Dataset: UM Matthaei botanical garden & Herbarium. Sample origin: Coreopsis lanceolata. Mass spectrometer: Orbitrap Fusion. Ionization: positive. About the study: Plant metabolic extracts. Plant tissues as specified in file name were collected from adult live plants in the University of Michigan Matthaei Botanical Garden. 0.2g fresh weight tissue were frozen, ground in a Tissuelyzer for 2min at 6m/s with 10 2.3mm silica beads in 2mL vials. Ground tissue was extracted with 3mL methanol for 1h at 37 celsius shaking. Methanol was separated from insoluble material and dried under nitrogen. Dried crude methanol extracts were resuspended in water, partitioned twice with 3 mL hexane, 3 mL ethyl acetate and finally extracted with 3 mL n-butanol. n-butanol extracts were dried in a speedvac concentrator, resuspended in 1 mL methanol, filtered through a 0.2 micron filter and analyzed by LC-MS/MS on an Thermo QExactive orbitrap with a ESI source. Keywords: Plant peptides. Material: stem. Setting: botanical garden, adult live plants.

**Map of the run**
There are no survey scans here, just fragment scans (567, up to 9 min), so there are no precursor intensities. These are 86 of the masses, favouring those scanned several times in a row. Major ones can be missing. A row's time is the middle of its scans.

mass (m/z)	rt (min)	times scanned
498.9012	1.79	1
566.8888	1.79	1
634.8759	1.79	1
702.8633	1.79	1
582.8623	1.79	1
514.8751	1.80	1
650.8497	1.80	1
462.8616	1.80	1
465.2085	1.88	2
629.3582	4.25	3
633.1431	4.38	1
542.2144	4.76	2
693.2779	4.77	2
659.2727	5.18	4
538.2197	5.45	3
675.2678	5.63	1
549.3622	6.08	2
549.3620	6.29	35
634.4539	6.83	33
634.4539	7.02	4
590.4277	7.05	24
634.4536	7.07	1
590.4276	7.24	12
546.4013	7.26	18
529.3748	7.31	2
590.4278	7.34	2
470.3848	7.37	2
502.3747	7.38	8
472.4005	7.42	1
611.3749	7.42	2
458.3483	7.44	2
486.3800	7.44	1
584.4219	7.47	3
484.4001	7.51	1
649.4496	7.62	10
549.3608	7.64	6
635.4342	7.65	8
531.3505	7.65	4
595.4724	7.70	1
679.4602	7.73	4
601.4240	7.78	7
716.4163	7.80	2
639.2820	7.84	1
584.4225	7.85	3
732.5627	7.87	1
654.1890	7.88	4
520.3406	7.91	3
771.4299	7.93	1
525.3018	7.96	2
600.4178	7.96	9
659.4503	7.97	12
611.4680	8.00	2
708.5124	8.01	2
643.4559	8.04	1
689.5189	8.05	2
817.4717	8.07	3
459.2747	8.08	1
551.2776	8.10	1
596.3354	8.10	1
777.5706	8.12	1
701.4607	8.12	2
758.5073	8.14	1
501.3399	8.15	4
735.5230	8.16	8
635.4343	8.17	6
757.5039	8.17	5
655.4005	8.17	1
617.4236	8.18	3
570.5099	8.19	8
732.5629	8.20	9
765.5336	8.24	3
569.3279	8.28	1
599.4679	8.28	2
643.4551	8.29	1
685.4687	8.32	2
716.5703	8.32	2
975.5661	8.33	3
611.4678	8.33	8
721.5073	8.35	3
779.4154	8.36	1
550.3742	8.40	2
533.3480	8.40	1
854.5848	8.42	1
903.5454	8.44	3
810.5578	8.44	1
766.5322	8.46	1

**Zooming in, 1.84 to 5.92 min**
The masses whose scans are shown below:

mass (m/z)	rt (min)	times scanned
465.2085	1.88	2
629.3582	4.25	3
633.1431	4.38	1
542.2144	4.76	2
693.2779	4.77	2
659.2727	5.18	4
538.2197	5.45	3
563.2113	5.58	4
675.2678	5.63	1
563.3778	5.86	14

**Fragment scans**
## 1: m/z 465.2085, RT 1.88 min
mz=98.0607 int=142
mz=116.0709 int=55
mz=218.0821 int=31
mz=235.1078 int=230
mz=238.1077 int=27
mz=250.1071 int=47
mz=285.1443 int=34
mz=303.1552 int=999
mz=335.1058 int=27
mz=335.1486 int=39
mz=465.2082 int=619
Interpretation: Tentatively COC1=C(NC(CCC(N)=O)COC2OC(CO)C(O)C(O)C2O)CC(O)(CO)CC1=O or a related isomer (C19H32N2O11, [M+H]+). Confidence 0.51.
Peak assignments: m/z 465.2082 C19H33N2O11+ precursor; m/z 303.1552 C13H23N2O6+; m/z 250.1071 C13H16NO4+; m/z 235.1078 C12H15N2O3+; m/z 116.0709 C5H10NO2+; m/z 98.0607 C5H8NO+
Possible structures for C19H32N2O11 [M+H]+ (probability): COC1=C(NC(CCC(N)=O)COC2OC(CO)C(O)C(O)C2O)CC(O)(CO)CC1=O 0.38; COC1=C(NC(CCC(N)=O)COC2C(CO)OC(O)C(O)C2O)CC(O)(CO)CC1=O 0.18; COC1=C(NC(CO)CCC(N)=O)CC(CO)(OC2C(CO)OC(O)C(O)C2O)CC1=O 0.03; other 0.41

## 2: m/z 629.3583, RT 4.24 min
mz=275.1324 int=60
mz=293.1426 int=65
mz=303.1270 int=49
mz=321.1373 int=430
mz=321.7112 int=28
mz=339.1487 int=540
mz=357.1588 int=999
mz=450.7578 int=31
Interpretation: Formula candidates: C29H59O10P2+, score 0.20. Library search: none.

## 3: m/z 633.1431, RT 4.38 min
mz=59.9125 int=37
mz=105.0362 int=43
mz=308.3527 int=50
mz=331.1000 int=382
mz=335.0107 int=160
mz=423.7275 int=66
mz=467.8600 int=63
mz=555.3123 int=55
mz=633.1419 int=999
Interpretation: The ion is C27H30NaO16+. Confidence 0.95.
Peak assignments: m/z 633.1419 C27H30NaO16+ precursor; m/z 331.1000 C12H20NaO9+
Possible structures for C27H30O16 [M+Na]+ (probability): CC1OC(OCC2COC(O)(Oc3c(-c4ccc(O)c(O)c4)oc4cc(O)cc(O)c4c3=O)C(O)C2O)C(O)C(O)C1O 0.18; RUTIN, CC1OC(OCC2OC(Oc3c(-c4ccc(O)c(O)c4)oc4cc(O)cc(O)c4c3=O)C(O)C(O)C2O)C(O)C(O)C1O 0.10; other 0.72

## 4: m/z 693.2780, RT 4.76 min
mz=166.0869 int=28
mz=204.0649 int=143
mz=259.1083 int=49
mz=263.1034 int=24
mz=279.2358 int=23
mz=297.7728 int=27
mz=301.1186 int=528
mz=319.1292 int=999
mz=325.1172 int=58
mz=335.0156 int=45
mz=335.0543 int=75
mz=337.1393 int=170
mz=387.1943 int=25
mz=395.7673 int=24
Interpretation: Best ion formula, uncertain: C35H41N4O11+. Confidence 0.74. Class: Tetrapyrroles and derivatives.
Peak assignments: m/z 337.1393 C16H21N2O6+; m/z 335.0543 C19H11O6+; m/z 335.0156 C13H7N2O9+; m/z 325.1172 C18H17N2O4+; m/z 319.1292 C16H19N2O5+; m/z 301.1186 C16H17N2O4+; m/z 259.1083 C14H15N2O3+; m/z 204.0649 C11H10NO3+

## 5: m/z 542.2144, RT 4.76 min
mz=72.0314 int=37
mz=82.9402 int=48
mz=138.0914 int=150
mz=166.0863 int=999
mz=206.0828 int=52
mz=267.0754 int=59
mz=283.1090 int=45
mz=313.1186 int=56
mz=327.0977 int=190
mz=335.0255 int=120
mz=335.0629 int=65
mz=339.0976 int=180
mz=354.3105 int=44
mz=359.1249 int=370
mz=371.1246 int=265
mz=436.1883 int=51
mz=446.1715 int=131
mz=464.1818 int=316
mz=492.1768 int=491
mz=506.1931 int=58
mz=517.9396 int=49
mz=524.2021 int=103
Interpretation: Likely formula C27H31N3O9 ([M+H]+, ion C27H32N3O9+). Confidence 0.95.
Peak assignments: m/z 524.2021 C27H30N3O8+ (loss of H2O); m/z 506.1931 C27H28N3O7+ (loss of 2 H2O); m/z 492.1768 C26H26N3O7+; m/z 464.1818 C25H26N3O6+ (loss of C2H6O3); m/z 446.1715 C25H24N3O5+; m/z 436.1883 C24H26N3O5+; m/z 371.1246 C19H19N2O6+; m/z 359.1249 C18H19N2O6+; m/z 339.0976 C18H15N2O5+; m/z 327.0977 C17H15N2O5+; m/z 313.1186 C17H17N2O4+; m/z 283.1090 C16H15N2O3+; m/z 267.0754 C15H11N2O3+; m/z 166.0863 C9H12NO2+; m/z 138.0914 C8H12NO+

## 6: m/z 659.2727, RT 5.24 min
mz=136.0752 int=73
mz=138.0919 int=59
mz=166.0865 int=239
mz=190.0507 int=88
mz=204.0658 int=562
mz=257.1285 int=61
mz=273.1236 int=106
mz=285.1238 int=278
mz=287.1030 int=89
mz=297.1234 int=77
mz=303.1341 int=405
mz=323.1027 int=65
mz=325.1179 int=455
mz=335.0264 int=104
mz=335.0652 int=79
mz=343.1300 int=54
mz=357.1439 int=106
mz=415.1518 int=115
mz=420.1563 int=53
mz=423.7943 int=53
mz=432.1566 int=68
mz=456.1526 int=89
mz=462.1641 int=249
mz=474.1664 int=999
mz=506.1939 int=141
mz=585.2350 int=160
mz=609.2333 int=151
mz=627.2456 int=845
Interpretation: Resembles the [M+H]+ spectrum of Ep-PxB-6 (C=CC1=C(C)C(=Cc2[nH]c(C3c4[nH]c(Cc5[nH]c(C=O)c(C)c5CCO)c(C)c4C(=O)C3C(=O)OC)c(CCC(=O)O)c2C)NC1=O, m/z 643.2762); the precursor differs by +O. 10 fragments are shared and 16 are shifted. Likely C35H38N4O9, observed as [M+H]+. Likely change: an extra oxygen (hydroxylated or oxidized form). The formula is firmer than the structure.
Peak assignments: m/z 627.2456 C34H35N4O8+ (loss of CH4O); m/z 609.2333 C34H33N4O7+; m/z 585.2350 C32H33N4O7+ (loss of C3H6O2); m/z 506.1939 C27H28N3O7+; m/z 474.1664 C26H24N3O6+; m/z 432.1566 C24H22N3O5+; m/z 420.1563 C23H22N3O5+; m/z 415.1518 C21H23N2O7+; m/z 357.1439 C19H21N2O5+; m/z 343.1300 C18H19N2O5+; m/z 325.1179 C18H17N2O4+; m/z 323.1027 C18H15N2O4+; m/z 303.1341 C16H19N2O4+; m/z 297.1234 C17H17N2O3+; m/z 287.1030 C15H15N2O4+; m/z 285.1238 C16H17N2O3+; m/z 273.1236 C15H17N2O3+; m/z 204.0658 C11H10NO3+; m/z 190.0507 C10H8NO3+; m/z 166.0865 C9H12NO2+; m/z 138.0919 C8H12NO+; m/z 136.0752 C8H10NO+

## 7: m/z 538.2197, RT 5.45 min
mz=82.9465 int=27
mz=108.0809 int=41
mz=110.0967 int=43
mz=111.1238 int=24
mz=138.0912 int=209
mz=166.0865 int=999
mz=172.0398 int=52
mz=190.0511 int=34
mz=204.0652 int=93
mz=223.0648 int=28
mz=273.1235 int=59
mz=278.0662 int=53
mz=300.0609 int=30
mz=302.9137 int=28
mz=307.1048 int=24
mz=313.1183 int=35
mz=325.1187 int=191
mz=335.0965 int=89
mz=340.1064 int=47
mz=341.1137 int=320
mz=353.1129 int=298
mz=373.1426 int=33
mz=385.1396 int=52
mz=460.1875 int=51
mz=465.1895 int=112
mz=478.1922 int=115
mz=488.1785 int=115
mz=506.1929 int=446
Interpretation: Likely formula C28H31N3O8 ([M+H]+, ion C28H32N3O8+). Confidence 0.82.
Peak assignments: m/z 506.1929 C27H28N3O7+ (loss of CH4O); m/z 460.1875 C26H26N3O5+ (loss of C2H6O3); m/z 385.1396 C20H21N2O6+; m/z 353.1129 C19H17N2O5+; m/z 341.1137 C18H17N2O5+; m/z 325.1187 C18H17N2O4+; m/z 278.0662 C13H12NO6+; m/z 273.1235 C15H17N2O3+; m/z 204.0652 C11H10NO3+; m/z 172.0398 C10H6NO2+; m/z 166.0865 C9H12NO2+; m/z 138.0912 C8H12NO+; m/z 110.0967 C7H12N+; m/z 108.0809 C7H10N+

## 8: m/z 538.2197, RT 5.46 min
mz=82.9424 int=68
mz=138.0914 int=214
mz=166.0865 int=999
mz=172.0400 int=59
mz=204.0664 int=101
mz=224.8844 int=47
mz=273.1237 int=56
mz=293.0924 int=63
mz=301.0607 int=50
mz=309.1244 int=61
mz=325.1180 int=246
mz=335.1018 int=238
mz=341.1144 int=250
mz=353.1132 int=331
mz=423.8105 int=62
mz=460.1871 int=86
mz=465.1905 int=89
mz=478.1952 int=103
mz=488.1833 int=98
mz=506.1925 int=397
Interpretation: Likely formula C28H31N3O8 ([M+H]+, ion C28H32N3O8+). Confidence 0.81.
Peak assignments: m/z 506.1925 C27H28N3O7+ (loss of CH4O); m/z 488.1833 C27H26N3O6+; m/z 478.1952 C26H28N3O6+ (loss of C2H4O2); m/z 465.1905 C27H29O7+ (loss of CH3N3O); m/z 460.1871 C26H26N3O5+ (loss of C2H6O3); m/z 353.1132 C19H17N2O5+; m/z 341.1144 C18H17N2O5+; m/z 335.1018 C19H15N2O4+; m/z 325.1180 C18H17N2O4+; m/z 309.1244 C18H17N2O3+; m/z 293.0924 C17H13N2O3+; m/z 273.1237 C15H17N2O3+; m/z 204.0664 C11H10NO3+; m/z 172.0400 C10H6NO2+; m/z 166.0865 C9H12NO2+; m/z 138.0914 C8H12NO+

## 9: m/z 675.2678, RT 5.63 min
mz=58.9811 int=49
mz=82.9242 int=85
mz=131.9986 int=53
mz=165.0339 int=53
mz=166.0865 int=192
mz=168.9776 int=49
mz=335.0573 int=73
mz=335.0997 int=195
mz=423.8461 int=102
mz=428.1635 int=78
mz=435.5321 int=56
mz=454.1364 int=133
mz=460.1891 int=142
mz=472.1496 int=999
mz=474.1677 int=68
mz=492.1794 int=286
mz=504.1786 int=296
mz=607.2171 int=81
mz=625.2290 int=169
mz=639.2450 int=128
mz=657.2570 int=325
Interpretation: Likely formula C35H38N4O10 ([M+H]+, ion C35H39N4O10+). Confidence 0.96.
Peak assignments: m/z 657.2570 C35H37N4O9+ (loss of H2O); m/z 639.2450 C35H35N4O8+ (loss of 2 H2O); m/z 625.2290 C34H33N4O8+; m/z 474.1677 C26H24N3O6+; m/z 472.1496 C26H22N3O6+; m/z 454.1364 C23H22N2O8+•; m/z 335.0997 C14H15N4O6+; m/z 166.0865 C9H12NO2+

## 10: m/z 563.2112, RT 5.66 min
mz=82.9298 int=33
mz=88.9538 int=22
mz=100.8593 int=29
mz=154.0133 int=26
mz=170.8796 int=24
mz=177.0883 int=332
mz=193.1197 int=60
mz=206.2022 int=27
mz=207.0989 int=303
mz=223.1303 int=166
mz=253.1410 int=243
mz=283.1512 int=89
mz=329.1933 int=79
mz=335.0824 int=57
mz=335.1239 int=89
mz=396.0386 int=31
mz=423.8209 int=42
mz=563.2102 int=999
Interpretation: Likely formula C26H36O12 ([M+Na]+, ion C26H36NaO12+). This scan alone may not settle the call. Confidence 0.88.
Peak assignments: m/z 563.2102 C26H36NaO12+ precursor; m/z 329.1933 C15H30NaO6+; m/z 283.1512 C13H24NaO5+; m/z 253.1410 C12H22NaO4+; m/z 223.1303 C11H20NaO3+; m/z 207.0989 C10H16NaO3+; m/z 193.1197 C10H18NaO2+; m/z 177.0883 C9H14NaO2+

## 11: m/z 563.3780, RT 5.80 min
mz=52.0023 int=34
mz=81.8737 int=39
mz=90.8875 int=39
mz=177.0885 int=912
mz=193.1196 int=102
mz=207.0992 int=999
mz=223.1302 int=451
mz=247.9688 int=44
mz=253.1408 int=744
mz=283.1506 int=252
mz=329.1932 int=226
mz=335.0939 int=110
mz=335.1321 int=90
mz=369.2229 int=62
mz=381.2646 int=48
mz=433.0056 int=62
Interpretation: Formula candidates: C27H56NaO10+, score 0.12. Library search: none.

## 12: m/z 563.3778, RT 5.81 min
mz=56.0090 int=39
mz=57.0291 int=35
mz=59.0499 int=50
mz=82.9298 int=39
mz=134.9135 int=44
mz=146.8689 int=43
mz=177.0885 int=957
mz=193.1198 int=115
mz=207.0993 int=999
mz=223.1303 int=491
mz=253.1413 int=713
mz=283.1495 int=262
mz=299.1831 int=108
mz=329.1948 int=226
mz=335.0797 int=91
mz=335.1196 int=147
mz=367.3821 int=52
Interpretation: Low-mass fragments fit 59.0499 C3H7O+. Formula candidates: C27H56NaO10+, score 0.12. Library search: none.

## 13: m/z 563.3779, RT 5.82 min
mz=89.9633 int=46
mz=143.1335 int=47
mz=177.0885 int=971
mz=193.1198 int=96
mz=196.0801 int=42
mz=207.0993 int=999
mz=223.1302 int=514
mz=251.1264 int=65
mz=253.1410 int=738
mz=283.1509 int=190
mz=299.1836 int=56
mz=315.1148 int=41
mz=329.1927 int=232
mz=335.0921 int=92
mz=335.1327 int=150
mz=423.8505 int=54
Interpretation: Formula candidates: C27H56NaO10+, score 0.31. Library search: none.

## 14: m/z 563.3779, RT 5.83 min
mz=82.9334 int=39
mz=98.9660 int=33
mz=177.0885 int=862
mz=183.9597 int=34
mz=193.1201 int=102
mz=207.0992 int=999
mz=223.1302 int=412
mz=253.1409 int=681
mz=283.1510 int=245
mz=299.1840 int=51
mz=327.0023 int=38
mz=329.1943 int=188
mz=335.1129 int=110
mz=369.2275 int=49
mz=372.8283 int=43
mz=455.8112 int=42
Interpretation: No formula scored well. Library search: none.

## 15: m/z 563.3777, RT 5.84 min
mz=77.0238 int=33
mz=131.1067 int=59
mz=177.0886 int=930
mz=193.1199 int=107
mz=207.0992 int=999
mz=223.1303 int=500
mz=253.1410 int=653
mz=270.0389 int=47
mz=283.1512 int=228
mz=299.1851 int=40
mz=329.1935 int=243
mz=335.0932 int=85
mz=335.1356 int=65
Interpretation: Formula candidates: C27H56NaO10+, score 0.12. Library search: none.

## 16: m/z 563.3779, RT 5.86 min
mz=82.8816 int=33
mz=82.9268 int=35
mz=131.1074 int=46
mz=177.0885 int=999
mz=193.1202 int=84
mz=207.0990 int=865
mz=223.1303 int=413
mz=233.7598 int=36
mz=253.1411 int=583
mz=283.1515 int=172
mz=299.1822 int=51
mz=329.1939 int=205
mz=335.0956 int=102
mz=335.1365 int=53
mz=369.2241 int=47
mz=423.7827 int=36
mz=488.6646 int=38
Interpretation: Formula candidates: C27H56NaO10+, score 0.30. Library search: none.

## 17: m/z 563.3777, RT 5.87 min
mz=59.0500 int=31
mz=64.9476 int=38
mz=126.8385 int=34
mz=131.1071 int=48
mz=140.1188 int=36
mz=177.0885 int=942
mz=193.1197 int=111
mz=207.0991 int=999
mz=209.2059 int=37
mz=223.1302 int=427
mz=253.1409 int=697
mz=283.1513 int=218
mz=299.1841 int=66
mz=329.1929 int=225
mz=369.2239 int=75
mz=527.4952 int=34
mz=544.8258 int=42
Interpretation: Formula candidates: C27H56NaO10+, score 0.12. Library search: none.

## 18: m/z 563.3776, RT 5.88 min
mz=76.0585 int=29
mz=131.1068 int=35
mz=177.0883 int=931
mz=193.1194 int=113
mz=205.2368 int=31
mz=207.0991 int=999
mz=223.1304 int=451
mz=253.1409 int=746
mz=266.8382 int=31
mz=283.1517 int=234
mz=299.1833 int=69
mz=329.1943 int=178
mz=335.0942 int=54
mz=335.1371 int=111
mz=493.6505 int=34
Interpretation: Formula candidates: C27H56NaO10+, score 0.41. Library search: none.

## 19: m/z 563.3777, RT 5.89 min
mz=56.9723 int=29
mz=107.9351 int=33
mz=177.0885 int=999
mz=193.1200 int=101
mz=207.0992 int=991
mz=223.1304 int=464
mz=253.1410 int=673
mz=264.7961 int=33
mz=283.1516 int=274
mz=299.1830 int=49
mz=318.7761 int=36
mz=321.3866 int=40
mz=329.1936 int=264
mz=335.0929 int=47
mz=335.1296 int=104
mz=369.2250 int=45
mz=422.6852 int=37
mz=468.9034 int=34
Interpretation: Formula candidates: C27H56NaO10+, score 0.13. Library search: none.

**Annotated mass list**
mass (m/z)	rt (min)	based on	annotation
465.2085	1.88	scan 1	tentatively COC1=C(NC(CCC(N)=O)COC2OC(CO)C(O)C(O)C2O)CC(O)(CO)CC1=O or an isomer, C19H32N2O11 [M+H]+
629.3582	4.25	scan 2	not assigned
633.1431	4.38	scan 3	C27H30NaO16+
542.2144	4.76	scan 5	probably C27H31N3O9 [M+H]+
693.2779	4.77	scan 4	tentatively C35H41N4O11+
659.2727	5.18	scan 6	probably C35H38N4O9 [M+H]+
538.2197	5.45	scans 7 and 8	probably C28H31N3O8 [M+H]+
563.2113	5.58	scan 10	probably C26H36O12 [M+Na]+
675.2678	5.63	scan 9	probably C35H38N4O10 [M+H]+
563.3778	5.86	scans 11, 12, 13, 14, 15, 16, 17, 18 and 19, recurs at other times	not assigned (perhaps background, or a peak's tail)